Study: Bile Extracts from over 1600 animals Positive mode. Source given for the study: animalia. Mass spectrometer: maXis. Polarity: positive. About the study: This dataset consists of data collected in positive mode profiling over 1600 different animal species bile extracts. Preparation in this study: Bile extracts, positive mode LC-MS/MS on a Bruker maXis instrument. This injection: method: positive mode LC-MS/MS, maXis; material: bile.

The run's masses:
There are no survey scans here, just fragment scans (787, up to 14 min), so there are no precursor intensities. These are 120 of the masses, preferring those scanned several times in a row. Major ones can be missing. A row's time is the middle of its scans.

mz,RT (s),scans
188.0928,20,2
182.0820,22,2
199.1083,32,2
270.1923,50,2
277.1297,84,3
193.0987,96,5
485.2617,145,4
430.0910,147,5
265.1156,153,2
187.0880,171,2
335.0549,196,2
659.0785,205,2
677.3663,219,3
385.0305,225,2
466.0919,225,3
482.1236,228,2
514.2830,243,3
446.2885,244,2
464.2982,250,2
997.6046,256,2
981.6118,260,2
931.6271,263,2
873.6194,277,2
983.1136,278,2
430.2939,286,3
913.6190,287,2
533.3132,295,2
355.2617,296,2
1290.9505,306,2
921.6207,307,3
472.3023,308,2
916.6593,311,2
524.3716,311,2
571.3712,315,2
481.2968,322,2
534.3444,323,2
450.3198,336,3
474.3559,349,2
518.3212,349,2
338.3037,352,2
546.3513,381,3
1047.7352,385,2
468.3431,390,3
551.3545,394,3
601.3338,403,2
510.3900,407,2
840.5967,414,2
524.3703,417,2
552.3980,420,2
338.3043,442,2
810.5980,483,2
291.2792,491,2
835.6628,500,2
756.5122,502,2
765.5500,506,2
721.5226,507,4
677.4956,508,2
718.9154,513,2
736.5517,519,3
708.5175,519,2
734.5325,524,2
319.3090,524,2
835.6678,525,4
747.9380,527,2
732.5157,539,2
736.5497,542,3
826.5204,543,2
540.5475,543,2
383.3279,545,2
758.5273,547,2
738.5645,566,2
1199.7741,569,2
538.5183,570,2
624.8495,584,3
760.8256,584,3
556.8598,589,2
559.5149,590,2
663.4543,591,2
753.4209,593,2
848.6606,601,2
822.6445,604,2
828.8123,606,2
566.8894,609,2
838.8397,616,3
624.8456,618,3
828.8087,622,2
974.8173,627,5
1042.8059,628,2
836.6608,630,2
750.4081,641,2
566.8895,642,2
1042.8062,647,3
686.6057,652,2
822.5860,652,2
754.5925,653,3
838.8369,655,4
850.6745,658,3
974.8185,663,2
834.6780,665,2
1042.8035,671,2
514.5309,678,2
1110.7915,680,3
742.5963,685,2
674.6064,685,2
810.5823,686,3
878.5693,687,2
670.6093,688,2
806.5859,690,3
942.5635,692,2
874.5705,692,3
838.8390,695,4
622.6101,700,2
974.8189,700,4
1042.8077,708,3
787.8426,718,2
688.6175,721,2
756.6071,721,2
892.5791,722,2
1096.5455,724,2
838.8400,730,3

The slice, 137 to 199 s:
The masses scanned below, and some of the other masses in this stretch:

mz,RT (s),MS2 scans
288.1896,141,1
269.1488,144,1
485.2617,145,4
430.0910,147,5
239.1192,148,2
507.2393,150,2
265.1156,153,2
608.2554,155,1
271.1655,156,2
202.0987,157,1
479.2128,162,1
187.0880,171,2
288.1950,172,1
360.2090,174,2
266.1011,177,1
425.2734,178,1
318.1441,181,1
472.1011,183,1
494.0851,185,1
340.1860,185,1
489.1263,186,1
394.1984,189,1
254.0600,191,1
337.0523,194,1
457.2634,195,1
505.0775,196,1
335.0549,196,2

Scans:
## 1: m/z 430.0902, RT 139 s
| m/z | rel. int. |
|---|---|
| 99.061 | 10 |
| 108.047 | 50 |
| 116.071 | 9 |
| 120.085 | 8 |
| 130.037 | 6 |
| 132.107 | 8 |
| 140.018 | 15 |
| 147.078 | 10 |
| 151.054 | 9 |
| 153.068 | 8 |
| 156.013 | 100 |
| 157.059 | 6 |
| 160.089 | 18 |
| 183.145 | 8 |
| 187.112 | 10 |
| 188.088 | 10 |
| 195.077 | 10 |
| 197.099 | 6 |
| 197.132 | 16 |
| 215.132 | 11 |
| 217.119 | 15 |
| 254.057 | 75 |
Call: Neutral losses: C6H8O6 to 254.057. By mass alone: 116.071 C5H10NO2+. Formula: undetermined. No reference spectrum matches.

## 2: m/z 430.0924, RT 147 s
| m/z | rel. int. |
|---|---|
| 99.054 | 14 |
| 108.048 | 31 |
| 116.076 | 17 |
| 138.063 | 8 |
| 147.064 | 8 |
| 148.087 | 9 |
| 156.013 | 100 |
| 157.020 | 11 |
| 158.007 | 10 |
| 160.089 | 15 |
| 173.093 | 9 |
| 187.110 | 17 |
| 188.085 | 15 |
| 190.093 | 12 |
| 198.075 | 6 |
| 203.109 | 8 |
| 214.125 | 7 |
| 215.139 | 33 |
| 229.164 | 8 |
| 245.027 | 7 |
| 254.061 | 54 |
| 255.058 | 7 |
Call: [M+H]+ of C16H19N3O9S; best candidate, uncertain: Cc1cc(N(C2OC(C(=O)O)C(O)C(O)C2O)S(=O)(=O)c2ccc(N)cc2)no1. A better scan would help confirm this. Estimated probability 0.54.
Annotated peaks: m/z 255.058 C14H11N2OS+; m/z 254.061 C10H12N3O3S+; m/z 198.075 C9H12NO4+; m/z 188.085 C7H14N3OS+; m/z 173.093 C7H13N2O3+; m/z 148.087 C8H10N3+; m/z 108.048 C3H10NOS+; m/z 99.054 C4H7N2O+
Ranked candidates for C16H19N3O9S [M+H]+: Cc1cc(N(C2OC(C(=O)O)C(O)C(O)C2O)S(=O)(=O)c2ccc(N)cc2)no1 0.54; Cc1cc(N(C(=O)C2OC(O)C(O)C(O)C2O)S(=O)(=O)c2ccc(N)cc2)no1 0.03; something else 0.43

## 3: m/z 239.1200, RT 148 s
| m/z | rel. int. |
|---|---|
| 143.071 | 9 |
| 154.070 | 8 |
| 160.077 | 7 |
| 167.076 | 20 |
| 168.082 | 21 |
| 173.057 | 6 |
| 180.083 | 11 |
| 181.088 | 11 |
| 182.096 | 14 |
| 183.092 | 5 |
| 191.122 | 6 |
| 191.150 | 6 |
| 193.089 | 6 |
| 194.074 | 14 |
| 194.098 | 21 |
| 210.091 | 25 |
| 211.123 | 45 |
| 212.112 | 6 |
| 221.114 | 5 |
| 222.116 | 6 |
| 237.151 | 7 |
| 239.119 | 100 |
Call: Tentative composition C15H15N2O+. A better scan would help confirm this. Estimated probability 0.82.
Annotated peaks: m/z 239.119 precursor; m/z 211.123 C14H15N2+ (loss of CO); m/z 210.091 C14H12NO+ (loss of CH3N); m/z 194.098 C14H12N+ (loss of CH3NO); m/z 183.092 C12H11N2+ (loss of C3H4O); m/z 182.096 C13H12N+ (loss of C2H3NO); m/z 180.083 C13H10N+ (loss of C2H5NO); m/z 168.082 C12H10N+ (loss of C3H5NO); m/z 160.077 C10H10NO+ (loss of C5H5N)
Ranked candidates for C15H14N2O [M+H]+: Semaxanib, Cc1cc(C)c(C=C2C(O)=Nc3ccccc32)[nH]1 0.12; 4,6,7,12-tetrahydro-3H-indolo[2,3-a]quinolizin-2-one, O=C1C=C2c3[nH]c4ccccc4c3CCN2CC1 0.03; something else 0.85

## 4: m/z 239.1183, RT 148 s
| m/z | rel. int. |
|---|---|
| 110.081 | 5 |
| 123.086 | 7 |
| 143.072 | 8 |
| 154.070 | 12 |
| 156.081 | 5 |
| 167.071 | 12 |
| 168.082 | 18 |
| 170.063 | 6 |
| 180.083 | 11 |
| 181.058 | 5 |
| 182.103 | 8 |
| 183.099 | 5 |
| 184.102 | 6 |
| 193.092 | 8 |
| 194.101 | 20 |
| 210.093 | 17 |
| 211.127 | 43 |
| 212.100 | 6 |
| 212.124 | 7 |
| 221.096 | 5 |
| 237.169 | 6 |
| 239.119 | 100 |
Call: Tentative composition C15H15N2O+.

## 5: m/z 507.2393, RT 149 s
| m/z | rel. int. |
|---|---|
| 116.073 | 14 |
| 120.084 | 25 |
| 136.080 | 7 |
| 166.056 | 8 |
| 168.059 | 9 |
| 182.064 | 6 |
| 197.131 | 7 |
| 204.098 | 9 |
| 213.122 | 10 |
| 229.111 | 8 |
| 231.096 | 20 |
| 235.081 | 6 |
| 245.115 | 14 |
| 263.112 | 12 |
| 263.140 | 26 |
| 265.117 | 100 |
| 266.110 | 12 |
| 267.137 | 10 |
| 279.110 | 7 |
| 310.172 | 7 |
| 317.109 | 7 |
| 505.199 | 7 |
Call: Tentative composition C22H36N4NaO8+. Another ion of the same compound would help confirm this. Estimated probability 0.82.
Annotated peaks: m/z 310.172 C13H25N3NaO4+; m/z 266.110 C10H17N3NaO4+; m/z 229.111 C12H13N4O+

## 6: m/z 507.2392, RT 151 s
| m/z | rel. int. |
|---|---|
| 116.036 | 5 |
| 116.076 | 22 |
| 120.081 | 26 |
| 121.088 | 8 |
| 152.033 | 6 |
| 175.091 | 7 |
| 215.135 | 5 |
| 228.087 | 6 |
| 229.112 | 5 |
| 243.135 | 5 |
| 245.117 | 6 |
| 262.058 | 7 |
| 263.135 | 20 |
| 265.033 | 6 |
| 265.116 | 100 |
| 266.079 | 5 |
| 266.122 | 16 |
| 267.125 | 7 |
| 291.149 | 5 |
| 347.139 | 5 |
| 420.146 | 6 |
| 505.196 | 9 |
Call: Tentative composition C22H36N4NaO8+. Another ion of the same compound would help confirm this. Estimated probability 0.83.
Annotated peaks: m/z 291.149 C19H19N2O+; m/z 266.122 C10H20NO7+; m/z 228.087 C10H14NO5+; m/z 215.135 C8H20N2NaO3+; m/z 121.088 C5H13O3+; m/z 120.081 C8H10N+

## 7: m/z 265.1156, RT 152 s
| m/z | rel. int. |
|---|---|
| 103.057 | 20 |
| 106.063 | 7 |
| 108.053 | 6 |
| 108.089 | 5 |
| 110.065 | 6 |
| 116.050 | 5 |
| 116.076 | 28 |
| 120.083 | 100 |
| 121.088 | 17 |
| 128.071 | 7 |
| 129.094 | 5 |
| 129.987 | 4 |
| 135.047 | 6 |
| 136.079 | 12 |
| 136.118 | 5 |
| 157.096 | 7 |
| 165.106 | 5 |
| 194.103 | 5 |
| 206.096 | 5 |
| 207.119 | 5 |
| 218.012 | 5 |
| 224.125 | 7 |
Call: Tentative composition C11H18N2NaO4+. Another ion of the same compound would help confirm this. Much of the strong signal is not assigned to this ion.

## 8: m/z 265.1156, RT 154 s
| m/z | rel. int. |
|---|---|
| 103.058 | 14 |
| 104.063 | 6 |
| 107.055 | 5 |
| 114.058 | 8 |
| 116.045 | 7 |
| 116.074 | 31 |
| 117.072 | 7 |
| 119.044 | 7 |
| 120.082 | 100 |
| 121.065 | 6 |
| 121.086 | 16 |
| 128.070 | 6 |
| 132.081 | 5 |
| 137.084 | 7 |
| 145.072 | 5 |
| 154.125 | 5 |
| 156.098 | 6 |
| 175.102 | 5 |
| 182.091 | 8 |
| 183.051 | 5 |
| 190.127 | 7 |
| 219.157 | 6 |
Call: Tentative composition C13H17N2O4+. Estimated probability 0.52. Class: Carboxylic acids and derivatives.
Annotated peaks: m/z 132.081 C9H10N+; m/z 128.070 C6H10NO2+; m/z 121.065 C8H9O+; m/z 120.082 C8H10N+; m/z 119.044 C3H7N2O3+; m/z 117.072 C9H9+

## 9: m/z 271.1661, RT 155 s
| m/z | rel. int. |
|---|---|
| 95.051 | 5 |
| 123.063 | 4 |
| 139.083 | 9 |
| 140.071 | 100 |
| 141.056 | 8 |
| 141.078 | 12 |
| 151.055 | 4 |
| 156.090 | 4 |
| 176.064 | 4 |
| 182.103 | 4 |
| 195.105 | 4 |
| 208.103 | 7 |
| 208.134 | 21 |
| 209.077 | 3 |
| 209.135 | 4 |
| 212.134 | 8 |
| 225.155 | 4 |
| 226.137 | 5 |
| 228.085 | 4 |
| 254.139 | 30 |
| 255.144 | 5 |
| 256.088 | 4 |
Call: Neutral losses: NH3 to 254.139. Tentative formulas, best first: C13H23N2O4+ 0.52. If right, neutral C13H22N2O4, [M+H]+. Assuming C13H23N2O4+: fragment formulas: 254.139 C13H20NO4+, 208.134 C12H18NO2+, 141.056 C7H9O3+, 140.071 C7H10NO2+, 95.051 C6H7O+. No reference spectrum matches.

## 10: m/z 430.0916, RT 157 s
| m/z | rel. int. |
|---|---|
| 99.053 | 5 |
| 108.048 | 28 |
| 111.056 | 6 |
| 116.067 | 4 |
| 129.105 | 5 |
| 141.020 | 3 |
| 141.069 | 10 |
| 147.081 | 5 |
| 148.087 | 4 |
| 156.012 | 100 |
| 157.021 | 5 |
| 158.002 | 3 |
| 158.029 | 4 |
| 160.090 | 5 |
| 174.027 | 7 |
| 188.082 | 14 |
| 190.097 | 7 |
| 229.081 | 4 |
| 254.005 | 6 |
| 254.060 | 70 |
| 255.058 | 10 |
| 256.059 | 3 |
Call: [M+H]+ of C16H19N3O9S; best candidate, uncertain: Cc1cc(N(C2OC(C(=O)O)C(O)C(O)C2O)S(=O)(=O)c2ccc(N)cc2)no1. Estimated probability 0.70.
Annotated peaks: m/z 255.058 C14H11N2OS+; m/z 254.060 C10H12N3O3S+; m/z 190.097 C10H12N3O+; m/z 188.082 C10H10N3O+; m/z 160.090 C6H14N3S+; m/z 158.029 C2H8NO7+; m/z 147.081 C10H11O+; m/z 141.069 C11H9+; m/z 111.056 C5H7N2O+; m/z 108.048 C3H10NOS+
Ranked candidates for C16H19N3O9S [M+H]+: Cc1cc(N(C2OC(C(=O)O)C(O)C(O)C2O)S(=O)(=O)c2ccc(N)cc2)no1 0.70; Cc1cc(N(C(=O)C2OC(O)C(O)C(O)C2O)S(=O)(=O)c2ccc(N)cc2)no1 0.04; something else 0.26

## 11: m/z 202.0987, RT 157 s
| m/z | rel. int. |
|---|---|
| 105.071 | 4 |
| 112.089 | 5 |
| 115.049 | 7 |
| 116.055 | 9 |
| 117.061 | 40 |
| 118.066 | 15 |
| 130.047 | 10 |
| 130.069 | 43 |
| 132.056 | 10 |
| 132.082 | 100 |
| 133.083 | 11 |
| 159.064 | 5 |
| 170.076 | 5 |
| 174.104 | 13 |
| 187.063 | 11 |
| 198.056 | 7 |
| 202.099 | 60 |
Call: Tentative composition C11H12N3O+. The call may need more than this one scan. Estimated probability 0.62.
Annotated peaks: m/z 202.099 precursor; m/z 174.104 C10H12N3+ (loss of CO); m/z 132.082 C9H10N+ (loss of C2H2N2O); m/z 132.056 C7H6N3+ (loss of C4H6O); m/z 105.071 C8H9+ (loss of C3H3N3O)

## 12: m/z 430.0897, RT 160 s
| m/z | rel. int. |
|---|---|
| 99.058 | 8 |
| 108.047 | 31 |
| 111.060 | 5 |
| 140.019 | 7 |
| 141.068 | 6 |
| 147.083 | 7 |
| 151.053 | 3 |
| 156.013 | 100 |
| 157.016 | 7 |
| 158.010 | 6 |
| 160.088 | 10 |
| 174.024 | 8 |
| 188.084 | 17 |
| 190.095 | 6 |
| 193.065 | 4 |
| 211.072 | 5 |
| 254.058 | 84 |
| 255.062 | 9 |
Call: [M+H]+ of C16H19N3O9S, probably Cc1cc(N(C2OC(C(=O)O)C(O)C(O)C2O)S(=O)(=O)c2ccc(N)cc2)no1. Estimated probability 0.71.
Annotated peaks: m/z 254.058 C10H12N3O3S+ from *N(c1cc(C)on1)S(=O)(=O)c1ccc(N)cc1; m/z 211.072 C9H11N2O4+; m/z 158.010 C5H4NO5+; m/z 147.083 C7H15OS+; m/z 141.068 C11H9+; m/z 140.019 C2H6NO6+; m/z 108.047 C3H10NOS+
Ranked candidates for C16H19N3O9S [M+H]+: Cc1cc(N(C2OC(C(=O)O)C(O)C(O)C2O)S(=O)(=O)c2ccc(N)cc2)no1 0.71; Cc1cc(N(C(=O)C2OC(O)C(O)C(O)C2O)S(=O)(=O)c2ccc(N)cc2)no1 0.04; something else 0.25

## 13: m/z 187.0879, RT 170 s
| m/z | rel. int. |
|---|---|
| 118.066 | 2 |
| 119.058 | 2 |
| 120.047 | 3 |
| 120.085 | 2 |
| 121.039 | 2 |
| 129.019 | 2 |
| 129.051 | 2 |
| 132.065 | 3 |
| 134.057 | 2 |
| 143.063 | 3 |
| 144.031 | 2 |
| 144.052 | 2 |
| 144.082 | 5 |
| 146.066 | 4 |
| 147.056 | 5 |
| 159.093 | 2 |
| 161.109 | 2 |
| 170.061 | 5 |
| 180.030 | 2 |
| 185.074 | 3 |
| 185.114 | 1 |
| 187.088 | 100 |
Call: Neutral losses: NH3 to 170.061, CO to 159.093, HNCO to 144.082. Tentative formulas, best first: C11H11N2O+ 0.67. If right, neutral C11H10N2O, [M+H]+. Assuming C11H11N2O+: peaks explained: 170.061 C11H8NO+, 159.093 C10H11N2+, 147.056 C8H7N2O+, 144.082 C10H10N+, 121.039 C6H5N2O+, 118.066 C8H8N+. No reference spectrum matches.

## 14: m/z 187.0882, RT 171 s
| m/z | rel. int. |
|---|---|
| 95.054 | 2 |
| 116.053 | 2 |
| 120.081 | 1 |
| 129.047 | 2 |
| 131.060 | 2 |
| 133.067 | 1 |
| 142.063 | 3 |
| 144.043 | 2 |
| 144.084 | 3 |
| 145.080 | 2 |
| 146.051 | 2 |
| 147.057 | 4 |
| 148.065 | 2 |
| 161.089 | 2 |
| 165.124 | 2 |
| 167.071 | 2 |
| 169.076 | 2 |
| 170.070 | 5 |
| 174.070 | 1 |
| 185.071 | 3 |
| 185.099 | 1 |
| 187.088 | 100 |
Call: Neutral losses: C2H2O to 145.080, HNCO to 144.084. Formula: undetermined. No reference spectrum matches.

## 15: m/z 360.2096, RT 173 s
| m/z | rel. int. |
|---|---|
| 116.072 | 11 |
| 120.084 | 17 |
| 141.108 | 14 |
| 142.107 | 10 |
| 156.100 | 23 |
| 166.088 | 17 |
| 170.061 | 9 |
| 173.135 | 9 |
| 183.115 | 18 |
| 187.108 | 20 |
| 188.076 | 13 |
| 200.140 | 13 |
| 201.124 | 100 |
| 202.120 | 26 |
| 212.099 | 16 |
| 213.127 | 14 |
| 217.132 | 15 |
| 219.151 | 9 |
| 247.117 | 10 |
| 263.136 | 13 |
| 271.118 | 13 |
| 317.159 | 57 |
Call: Ion C16H30N3O6+, likely [M+H]+ of C16H29N3O6; structure open. Estimated probability 0.84. Class: Polypeptides. A better scan would help confirm this.
Annotated peaks: m/z 271.118 C13H19O6+ (loss of C3H11N3); m/z 247.117 C11H19O6+; m/z 219.151 C13H19N2O+; m/z 217.132 C13H17N2O+; m/z 213.127 C15H17O+; m/z 202.120 C8H16N3O3+; m/z 201.124 C9H17N2O3+; m/z 200.140 C9H18N3O2+; m/z 187.108 C8H15N2O3+; m/z 183.115 C9H15N2O2+; m/z 170.061 C11H8NO+; m/z 166.088 C9H12NO2+; m/z 156.100 C8H14NO2+; m/z 116.072 C5H10NO2+
Ranked candidates for C16H29N3O6 [M+H]+: Asp-Ile-Ile, CCC(C)C(NC(=O)C(NC(=O)C(N)CC(=O)O)C(C)CC)C(=O)O 0.09; Asp-Leu-Ile, CCC(C)C(NC(=O)C(CC(C)C)NC(=O)C(N)CC(=O)O)C(=O)O 0.06; Asp-Leu-Leu, CC(C)CC(NC(=O)C(CC(C)C)NC(=O)C(N)CC(=O)O)C(=O)O 0.06; Asp-Ile-Leu, CCC(C)C(NC(=O)C(N)CC(=O)O)C(=O)NC(CC(C)C)C(=O)O 0.06; something else 0.73

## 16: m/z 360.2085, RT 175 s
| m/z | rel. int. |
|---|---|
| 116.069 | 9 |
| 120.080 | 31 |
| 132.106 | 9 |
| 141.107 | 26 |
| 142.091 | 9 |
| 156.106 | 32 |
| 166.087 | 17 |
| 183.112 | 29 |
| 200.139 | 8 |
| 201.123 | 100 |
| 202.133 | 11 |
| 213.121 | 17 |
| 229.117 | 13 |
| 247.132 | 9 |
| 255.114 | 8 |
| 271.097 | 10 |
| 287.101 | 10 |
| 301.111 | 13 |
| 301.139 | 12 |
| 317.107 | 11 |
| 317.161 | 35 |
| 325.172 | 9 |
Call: Ion C16H30N3O6+, likely [M+H]+ of C16H29N3O6; structure open. A better scan would help confirm this. Estimated probability 0.80.
Annotated peaks: m/z 301.139 C13H21N2O6+ (loss of C3H9N); m/z 229.117 C10H17N2O4+; m/z 213.121 C10H17N2O3+; m/z 201.123 C9H17N2O3+; m/z 200.139 C9H18N3O2+; m/z 183.112 C9H15N2O2+; m/z 166.087 C9H12NO2+; m/z 120.080 C8H10N+; m/z 116.069 C5H10NO2+
Ranked candidates for C16H29N3O6 [M+H]+: Asp-Ile-Ile, CCC(C)C(NC(=O)C(NC(=O)C(N)CC(=O)O)C(C)CC)C(=O)O 0.08; Asp-Leu-Ile, CCC(C)C(NC(=O)C(CC(C)C)NC(=O)C(N)CC(=O)O)C(=O)O 0.05; Asp-Leu-Leu, CC(C)CC(NC(=O)C(CC(C)C)NC(=O)C(N)CC(=O)O)C(=O)O 0.05; Asp-Ile-Leu, CCC(C)C(NC(=O)C(N)CC(=O)O)C(=O)NC(CC(C)C)C(=O)O 0.05; something else 0.77

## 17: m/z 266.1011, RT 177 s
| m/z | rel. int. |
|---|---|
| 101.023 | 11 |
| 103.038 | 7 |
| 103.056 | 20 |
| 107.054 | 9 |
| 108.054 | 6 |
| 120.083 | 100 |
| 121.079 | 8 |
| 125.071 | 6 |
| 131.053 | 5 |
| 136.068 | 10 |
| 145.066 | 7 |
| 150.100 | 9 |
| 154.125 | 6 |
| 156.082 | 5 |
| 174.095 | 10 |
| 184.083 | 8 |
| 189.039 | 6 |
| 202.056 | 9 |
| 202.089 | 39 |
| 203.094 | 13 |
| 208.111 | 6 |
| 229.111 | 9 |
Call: Tentative composition C13H16NO5+. A better scan would help confirm this. Much of the strong signal is not assigned to this ion.

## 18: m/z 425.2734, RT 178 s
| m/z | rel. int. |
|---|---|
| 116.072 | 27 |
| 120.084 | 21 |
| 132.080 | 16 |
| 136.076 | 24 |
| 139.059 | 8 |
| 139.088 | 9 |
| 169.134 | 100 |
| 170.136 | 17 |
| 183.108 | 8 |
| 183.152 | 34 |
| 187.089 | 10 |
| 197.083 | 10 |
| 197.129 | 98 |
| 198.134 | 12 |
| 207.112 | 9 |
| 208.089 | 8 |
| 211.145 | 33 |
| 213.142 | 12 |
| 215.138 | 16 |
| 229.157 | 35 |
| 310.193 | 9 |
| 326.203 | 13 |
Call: Ion C21H37N4O5+, likely [M+H]+ of C21H36N4O5; structure open. A better scan would help confirm this. Estimated probability 0.73.
Annotated peaks: m/z 310.193 C19H24N3O+; m/z 215.138 C10H19N2O3+; m/z 211.145 C11H19N2O2+; m/z 207.112 C11H15N2O2+; m/z 197.129 C10H17N2O2+; m/z 183.108 C4H15N4O4+; m/z 169.134 C9H17N2O+; m/z 139.088 C7H11N2O+; m/z 139.059 C4H11O5+; m/z 136.076 C8H10NO+; m/z 132.080 C9H10N+; m/z 116.072 C5H10NO2+
Ranked candidates for C21H36N4O5 [M+H]+: CCC(C)C(N)C(=O)N1CCCC1C(=O)N1CCCC1C(=O)NC(C(=O)O)C(C)C (in silico) 0.09; CC(C)CC(N)C(=O)N1CCCC1C(=O)N1CCCC1C(=O)NC(C(=O)O)C(C)C (in silico) 0.06; something else 0.85

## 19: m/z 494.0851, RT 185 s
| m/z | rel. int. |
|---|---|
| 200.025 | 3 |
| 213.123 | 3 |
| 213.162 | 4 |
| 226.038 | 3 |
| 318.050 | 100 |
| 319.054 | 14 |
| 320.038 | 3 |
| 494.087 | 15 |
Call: Ion C18H21N3NaO10S+, likely [M+Na]+ of C18H21N3O10S; structure open. Another ion of the same compound would help confirm this. Estimated probability 0.87.

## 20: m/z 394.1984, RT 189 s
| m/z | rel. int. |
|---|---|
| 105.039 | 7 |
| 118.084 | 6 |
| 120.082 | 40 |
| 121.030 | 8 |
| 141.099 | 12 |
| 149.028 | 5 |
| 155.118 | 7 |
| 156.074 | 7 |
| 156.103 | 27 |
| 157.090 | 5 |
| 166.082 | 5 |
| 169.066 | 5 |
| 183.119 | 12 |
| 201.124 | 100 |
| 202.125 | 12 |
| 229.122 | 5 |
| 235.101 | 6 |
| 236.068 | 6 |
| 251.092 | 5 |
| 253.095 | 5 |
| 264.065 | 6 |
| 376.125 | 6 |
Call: Ion C19H28N3O6+, likely [M+H]+ of C19H27N3O6; structure open. Estimated probability 0.91. Class: Polypeptides. A better scan would help confirm this.
Annotated peaks: m/z 264.065 C11H10N3O5+; m/z 251.092 C13H15O5+; m/z 236.068 C10H10N3O4+; m/z 229.122 C15H17O2+; m/z 201.124 C9H17N2O3+; m/z 183.119 C14H15+; m/z 169.066 C12H9O+; m/z 166.082 C4H12N3O4+; m/z 156.103 C8H14NO2+; m/z 155.118 C8H15N2O+; m/z 121.030 C7H5O2+; m/z 120.082 C8H10N+
Ranked candidates for C19H27N3O6 [M+H]+: Asp-Phe-Ile, CCC(C)C(NC(=O)C(Cc1ccccc1)NC(=O)C(N)CC(=O)O)C(=O)O 0.07; Asp-Phe-Leu, CC(C)CC(NC(=O)C(Cc1ccccc1)NC(=O)C(N)CC(=O)O)C(=O)O 0.05; something else 0.88

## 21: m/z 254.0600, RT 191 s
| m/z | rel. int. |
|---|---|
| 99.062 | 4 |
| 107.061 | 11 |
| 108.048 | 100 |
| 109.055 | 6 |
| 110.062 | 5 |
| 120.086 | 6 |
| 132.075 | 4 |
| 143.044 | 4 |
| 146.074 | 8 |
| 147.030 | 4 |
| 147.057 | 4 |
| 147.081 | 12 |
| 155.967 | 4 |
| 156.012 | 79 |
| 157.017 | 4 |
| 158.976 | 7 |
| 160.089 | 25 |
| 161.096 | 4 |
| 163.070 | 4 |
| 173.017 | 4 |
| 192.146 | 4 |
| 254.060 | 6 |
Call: Ion C10H12N3O3S+, likely [M+H]+ of C10H11N3O3S; structure open. Estimated probability 0.96. Class: Benzene and substituted derivatives.
Annotated peaks: m/z 254.060 precursor; m/z 160.089 C9H10N3+ (loss of CH2O3S); m/z 156.012 C6H6NO2S+ (loss of C4H6N2O); m/z 143.044 C5H7N2O3+; m/z 110.062 C6H8NO+; m/z 107.061 C6H7N2+

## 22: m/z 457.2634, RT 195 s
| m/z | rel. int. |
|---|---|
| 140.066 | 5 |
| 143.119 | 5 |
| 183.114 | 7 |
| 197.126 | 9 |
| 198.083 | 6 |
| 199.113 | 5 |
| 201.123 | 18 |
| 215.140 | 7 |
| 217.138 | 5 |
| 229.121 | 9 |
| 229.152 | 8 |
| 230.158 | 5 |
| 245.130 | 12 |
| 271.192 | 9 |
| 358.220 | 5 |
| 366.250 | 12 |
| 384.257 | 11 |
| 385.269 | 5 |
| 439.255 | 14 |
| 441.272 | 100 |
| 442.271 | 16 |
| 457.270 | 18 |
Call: Tentative composition C21H37N4O7+. A better scan would help confirm this.

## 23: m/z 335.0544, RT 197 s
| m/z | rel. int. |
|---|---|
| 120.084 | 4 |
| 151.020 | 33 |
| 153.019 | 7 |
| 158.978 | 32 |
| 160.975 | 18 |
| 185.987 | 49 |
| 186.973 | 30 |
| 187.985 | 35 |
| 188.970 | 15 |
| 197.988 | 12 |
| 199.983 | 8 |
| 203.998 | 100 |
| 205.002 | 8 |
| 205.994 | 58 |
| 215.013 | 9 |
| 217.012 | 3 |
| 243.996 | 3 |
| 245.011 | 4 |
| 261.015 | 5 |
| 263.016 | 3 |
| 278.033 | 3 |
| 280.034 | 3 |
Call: Tentative formulas, best first: C11H15N2O8S+ 0.09. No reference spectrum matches.

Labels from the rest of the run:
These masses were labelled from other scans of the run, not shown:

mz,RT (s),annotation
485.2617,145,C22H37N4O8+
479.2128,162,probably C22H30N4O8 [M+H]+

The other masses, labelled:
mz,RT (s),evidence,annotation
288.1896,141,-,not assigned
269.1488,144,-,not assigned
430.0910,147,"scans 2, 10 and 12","likely Cc1cc(N(C2OC(C(=O)O)C(O)C(O)C2O)S(=O)(=O)c2ccc(N)cc2)no1, C16H19N3O9S [M+H]+"
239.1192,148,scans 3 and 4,tentatively C15H15N2O+
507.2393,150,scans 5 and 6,tentatively C22H36N4NaO8+
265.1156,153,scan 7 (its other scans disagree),tentatively C11H18N2NaO4+ (the spectrum may be mixed)
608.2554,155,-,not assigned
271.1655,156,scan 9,not assigned
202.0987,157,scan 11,tentatively C11H12N3O+
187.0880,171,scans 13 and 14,not assigned
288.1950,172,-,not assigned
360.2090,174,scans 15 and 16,probably C16H29N3O6 [M+H]+
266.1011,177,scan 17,tentatively C13H16NO5+ (the spectrum may be mixed)
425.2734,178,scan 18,probably C21H36N4O5 [M+H]+
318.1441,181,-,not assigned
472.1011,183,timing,probably [M+H]+ of the molecule that gives 494.0851 (C18H21N3O10S)
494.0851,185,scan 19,probably C18H21N3O10S [M+Na]+
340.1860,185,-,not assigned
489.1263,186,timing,probably [M+NH4]+ of the molecule that gives 494.0851 (C18H21N3O10S)
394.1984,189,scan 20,probably C19H27N3O6 [M+H]+
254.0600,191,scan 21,probably C10H11N3O3S [M+H]+
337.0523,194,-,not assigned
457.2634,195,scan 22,tentatively C21H37N4O7+
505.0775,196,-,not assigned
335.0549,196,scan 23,not assigned

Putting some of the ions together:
- At 185 s, 3 masses probably come from one molecule, C18H21N3O10S: 494.0851 [M+Na]+, 472.1011 [M+H]+ and 489.1263 [M+NH4]+.